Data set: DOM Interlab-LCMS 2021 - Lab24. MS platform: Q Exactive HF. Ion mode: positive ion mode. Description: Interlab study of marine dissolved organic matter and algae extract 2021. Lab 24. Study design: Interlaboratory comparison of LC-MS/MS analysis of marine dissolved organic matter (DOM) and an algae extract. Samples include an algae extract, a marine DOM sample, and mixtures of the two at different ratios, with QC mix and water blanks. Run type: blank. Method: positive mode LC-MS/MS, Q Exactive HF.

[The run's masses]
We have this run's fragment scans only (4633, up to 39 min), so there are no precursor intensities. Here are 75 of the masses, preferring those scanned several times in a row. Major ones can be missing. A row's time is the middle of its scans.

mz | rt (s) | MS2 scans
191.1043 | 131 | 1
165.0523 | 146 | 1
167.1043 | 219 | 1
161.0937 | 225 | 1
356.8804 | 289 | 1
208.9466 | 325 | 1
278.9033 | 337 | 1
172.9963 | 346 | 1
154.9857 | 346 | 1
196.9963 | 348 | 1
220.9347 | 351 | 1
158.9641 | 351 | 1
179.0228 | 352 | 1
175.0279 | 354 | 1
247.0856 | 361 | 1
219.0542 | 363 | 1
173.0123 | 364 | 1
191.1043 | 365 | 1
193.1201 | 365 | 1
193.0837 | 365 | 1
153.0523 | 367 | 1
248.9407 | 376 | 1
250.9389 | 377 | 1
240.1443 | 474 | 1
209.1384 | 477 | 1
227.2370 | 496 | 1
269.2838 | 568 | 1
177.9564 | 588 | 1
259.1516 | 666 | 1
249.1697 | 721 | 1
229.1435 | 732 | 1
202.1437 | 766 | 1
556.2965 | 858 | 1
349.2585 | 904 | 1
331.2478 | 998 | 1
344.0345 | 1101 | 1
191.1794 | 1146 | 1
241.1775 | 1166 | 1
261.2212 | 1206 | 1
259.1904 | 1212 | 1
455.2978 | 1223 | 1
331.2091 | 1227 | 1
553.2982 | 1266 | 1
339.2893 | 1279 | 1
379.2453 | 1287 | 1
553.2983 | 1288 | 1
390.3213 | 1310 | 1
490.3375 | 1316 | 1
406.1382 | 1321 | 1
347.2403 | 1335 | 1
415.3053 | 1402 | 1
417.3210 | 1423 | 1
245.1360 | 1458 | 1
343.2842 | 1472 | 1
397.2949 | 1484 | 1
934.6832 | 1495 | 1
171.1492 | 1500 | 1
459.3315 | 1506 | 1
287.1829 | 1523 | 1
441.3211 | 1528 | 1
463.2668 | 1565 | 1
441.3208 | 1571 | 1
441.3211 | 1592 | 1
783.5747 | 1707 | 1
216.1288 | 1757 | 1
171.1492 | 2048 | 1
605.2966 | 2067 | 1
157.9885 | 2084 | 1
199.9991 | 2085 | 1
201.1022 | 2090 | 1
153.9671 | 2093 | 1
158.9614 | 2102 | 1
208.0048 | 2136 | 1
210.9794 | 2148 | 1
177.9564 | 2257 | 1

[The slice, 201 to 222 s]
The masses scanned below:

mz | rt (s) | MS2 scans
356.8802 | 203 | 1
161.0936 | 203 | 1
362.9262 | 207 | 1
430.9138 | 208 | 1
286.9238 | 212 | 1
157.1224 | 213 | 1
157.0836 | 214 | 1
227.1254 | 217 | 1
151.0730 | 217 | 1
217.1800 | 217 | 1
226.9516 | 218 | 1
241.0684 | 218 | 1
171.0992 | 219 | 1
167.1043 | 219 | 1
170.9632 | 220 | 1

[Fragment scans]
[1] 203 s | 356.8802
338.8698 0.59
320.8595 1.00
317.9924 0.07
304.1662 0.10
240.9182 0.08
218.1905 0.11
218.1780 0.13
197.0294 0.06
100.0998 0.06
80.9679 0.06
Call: Mass differences fit H2O to 338.8698, 2 H2O to 320.8595. Formula: undetermined. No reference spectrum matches.

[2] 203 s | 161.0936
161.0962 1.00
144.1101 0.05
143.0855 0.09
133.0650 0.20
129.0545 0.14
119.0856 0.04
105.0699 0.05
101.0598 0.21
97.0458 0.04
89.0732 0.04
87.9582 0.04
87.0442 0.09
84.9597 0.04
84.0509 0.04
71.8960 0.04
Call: Fragments with one fitting formula: 129.0545 C6H9O3+, 119.0856 C9H11+, 105.0699 C8H9+, 101.0598 C5H9O2+, 87.0442 C4H7O2+. Formula: undetermined. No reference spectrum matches.

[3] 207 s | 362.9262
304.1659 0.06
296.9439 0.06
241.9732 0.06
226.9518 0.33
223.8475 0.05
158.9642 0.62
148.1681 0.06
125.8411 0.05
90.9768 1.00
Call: Likely salt cluster ion.

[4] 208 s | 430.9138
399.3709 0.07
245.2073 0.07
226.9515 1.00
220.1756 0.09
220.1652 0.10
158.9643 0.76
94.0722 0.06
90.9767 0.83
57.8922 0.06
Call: Likely salt cluster ion.

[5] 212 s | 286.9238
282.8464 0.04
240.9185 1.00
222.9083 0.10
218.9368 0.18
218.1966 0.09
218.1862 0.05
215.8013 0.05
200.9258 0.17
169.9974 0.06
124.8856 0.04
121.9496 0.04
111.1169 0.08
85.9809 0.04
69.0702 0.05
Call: Likely inorganic or metal-containing ion.

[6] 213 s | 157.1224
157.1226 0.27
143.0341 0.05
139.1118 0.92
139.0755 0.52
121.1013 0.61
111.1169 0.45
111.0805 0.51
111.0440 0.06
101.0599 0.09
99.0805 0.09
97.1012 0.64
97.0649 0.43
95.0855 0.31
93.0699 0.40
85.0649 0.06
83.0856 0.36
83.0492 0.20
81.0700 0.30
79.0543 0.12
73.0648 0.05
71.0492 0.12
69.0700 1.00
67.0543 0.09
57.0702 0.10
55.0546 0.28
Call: Ion C9H17O2+, likely [M+H]+ of C9H16O2; structure open. Class: Lactones.
Fragment ions:
  55.0546 C4H7+ (loss of C5H10O2)
  57.0702 C4H9+ (loss of C5H8O2)
  67.0543 C5H7+ (loss of C4H10O2)
  69.0700 C5H9+ (loss of C4H8O2)
  71.0492 C4H7O+ (loss of C5H10O)
  73.0648 C4H9O+ (loss of C5H8O)
  79.0543 C6H7+
  81.0700 C6H9+ (loss of C3H8O2)
  83.0492 C5H7O+ (loss of C4H10O)
  83.0856 C6H11+ (loss of C3H6O2)
  85.0649 C5H9O+ (loss of C4H8O)
  93.0699 C7H9+
  95.0855 C7H11+ (loss of C2H6O2)
  97.0649 C6H9O+ (loss of C3H8O)
  97.1012 C7H13+ (loss of C2H4O2)
  99.0805 C6H11O+ (loss of C3H6O)
  101.0599 C5H9O2+ (loss of C4H8)
  111.0805 C7H11O+ (loss of C2H6O)
  111.1169 C8H15+ (loss of CH2O2)
  121.1013 C9H13+ (loss of 2 H2O)
  139.1118 C9H15O+ (loss of H2O)
  157.1226 C9H17O2+ (precursor)
Structure candidates for C9H16O2 [M+H]+, most likely first:
  Delta-nonalactone, CCCCC1CCCC(=O)O1, p=0.10
  Allyl hexanoate, C=CCOC(=O)CCCCC, p=0.08
  Hept-trans-2-en-1-yl acetate, CCCCC=CCOC(C)=O, p=0.06
  8-ethyloxocan-2-one, CCC1CCCCCC(=O)O1, p=0.06
  -Nonanolactone, CCCCCC1CCC(=O)O1, p=0.05
  something else, p=0.65

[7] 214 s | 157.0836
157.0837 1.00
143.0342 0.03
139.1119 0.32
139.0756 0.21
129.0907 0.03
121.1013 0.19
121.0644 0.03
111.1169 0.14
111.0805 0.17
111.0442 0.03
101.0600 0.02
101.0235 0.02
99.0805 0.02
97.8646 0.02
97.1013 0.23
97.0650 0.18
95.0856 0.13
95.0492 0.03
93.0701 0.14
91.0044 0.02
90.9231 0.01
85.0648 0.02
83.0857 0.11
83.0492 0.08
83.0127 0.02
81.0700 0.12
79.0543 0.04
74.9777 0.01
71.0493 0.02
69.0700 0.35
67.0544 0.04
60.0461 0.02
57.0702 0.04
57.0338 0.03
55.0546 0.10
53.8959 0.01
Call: Ion C6H14NaO3+, likely [M+Na]+ of C6H14O3; structure open.

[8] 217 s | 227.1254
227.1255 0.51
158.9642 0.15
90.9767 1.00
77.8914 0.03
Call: Ion formula C10H20NaO4+; adduct and structure open. Another ion of the same compound would help confirm this. Much of the strong signal is not assigned to this ion.

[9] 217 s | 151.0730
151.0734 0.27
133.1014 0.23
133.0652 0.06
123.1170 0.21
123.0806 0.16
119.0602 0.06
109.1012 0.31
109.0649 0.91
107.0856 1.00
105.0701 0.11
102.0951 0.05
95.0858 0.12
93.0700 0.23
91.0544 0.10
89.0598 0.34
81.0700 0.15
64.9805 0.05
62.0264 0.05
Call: Ion C9H11O2+, likely [M+H]+ of C9H10O2; structure open.
Fragment ions:
  81.0700 C6H9+ (loss of C3H2O2)
  91.0544 C7H7+ (loss of C2H4O2)
  93.0700 C7H9+ (loss of C2H2O2)
  95.0858 C7H11+ (loss of C2O2)
  105.0701 C8H9+ (loss of CH2O2)
  107.0856 C8H11+ (loss of CO2)
  109.0649 C7H9O+ (loss of C2H2O)
  123.0806 C8H11O+ (loss of CO)
  133.0652 C9H9O+ (loss of H2O)

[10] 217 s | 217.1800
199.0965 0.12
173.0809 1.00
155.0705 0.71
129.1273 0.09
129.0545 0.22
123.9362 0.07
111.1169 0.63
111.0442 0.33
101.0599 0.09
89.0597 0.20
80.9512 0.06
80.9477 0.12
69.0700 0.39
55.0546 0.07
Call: Ion C12H25O3+, likely [M+H]+ of C12H24O3; structure open.

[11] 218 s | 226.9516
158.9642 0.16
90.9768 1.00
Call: Likely salt cluster ion.

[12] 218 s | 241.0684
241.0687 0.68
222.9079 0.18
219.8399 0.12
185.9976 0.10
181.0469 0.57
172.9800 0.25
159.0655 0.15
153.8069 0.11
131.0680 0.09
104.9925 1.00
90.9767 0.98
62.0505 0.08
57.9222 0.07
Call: Ion formula C9H14NaO6+; adduct and structure open.

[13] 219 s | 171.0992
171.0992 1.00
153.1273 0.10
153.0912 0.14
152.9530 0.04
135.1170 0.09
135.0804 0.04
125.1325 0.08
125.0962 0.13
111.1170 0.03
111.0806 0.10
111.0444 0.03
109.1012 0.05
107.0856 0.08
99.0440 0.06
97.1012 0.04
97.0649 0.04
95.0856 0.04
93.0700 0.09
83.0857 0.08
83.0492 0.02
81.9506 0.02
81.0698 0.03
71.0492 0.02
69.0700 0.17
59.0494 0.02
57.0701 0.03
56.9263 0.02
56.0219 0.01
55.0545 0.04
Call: Fragments with one fitting formula: 111.0444 C6H7O2+, 99.0440 C5H7O2+, 97.0649 C6H9O+, 59.0494 C3H7O+, 57.0701 C4H9+. Formula: undetermined. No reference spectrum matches.

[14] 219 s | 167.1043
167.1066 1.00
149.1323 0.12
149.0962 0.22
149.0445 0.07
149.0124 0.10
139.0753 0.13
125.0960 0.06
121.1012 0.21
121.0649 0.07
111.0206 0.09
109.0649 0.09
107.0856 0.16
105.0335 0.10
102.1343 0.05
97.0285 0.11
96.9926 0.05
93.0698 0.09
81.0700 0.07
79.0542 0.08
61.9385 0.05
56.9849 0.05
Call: Ion formula C10H15O2+; adduct and structure open.
Fragment ions:
  79.0542 C6H7+ (loss of C4H8O2)
  81.0700 C6H9+ (loss of C4H6O2)
  93.0698 C7H9+ (loss of C3H6O2)
  97.0285 C5H5O2+ (loss of C5H10)
  105.0335 C7H5O+
  107.0856 C8H11+ (loss of C2H4O2)
  109.0649 C7H9O+ (loss of C3H6O)
  121.0649 C8H9O+ (loss of C2H6O)
  121.1012 C9H13+ (loss of CH2O2)
  125.0960 C8H13O+ (loss of C2H2O)
  139.0753 C8H11O2+ (loss of C2H4)
  149.0962 C10H13O+ (loss of H2O)
  167.1066 C10H15O2+ (precursor)

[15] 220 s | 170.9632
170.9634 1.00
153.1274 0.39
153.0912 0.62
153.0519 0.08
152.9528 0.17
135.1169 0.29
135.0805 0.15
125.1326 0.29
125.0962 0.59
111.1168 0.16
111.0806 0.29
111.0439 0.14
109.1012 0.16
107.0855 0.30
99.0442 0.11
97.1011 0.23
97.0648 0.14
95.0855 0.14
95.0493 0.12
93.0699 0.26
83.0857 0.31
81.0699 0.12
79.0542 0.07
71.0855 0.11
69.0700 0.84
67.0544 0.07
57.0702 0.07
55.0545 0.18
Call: Mass differences fit H2O to 152.9528. Formula: undetermined. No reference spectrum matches.

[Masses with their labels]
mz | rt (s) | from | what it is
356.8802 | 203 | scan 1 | unknown
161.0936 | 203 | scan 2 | unknown
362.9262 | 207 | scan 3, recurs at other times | probably a salt cluster ion (perhaps background, or a peak's tail)
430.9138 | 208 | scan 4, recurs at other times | probably a salt cluster ion (perhaps background, or a peak's tail)
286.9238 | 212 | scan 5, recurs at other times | probably an inorganic or metal-containing ion (perhaps background, or a peak's tail)
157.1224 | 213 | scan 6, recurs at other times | probably C9H16O2 [M+H]+ (perhaps background, or a peak's tail)
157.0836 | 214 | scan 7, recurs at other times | probably C6H14O3 [M+Na]+ (perhaps background, or a peak's tail)
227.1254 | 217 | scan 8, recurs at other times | probably C10H20NaO4+ (the spectrum may be mixed) (perhaps background, or a peak's tail)
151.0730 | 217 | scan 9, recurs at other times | probably C9H10O2 [M+H]+ (perhaps background, or a peak's tail)
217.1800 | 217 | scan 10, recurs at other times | probably C12H24O3 [M+H]+ (perhaps background, or a peak's tail)
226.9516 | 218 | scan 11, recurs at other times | probably a salt cluster ion (perhaps background, or a peak's tail)
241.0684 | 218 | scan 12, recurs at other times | probably C9H14NaO6+ (perhaps background, or a peak's tail)
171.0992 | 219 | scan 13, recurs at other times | unknown (perhaps background, or a peak's tail)
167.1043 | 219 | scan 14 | C10H15O2+
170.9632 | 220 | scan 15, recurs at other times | unknown (perhaps background, or a peak's tail)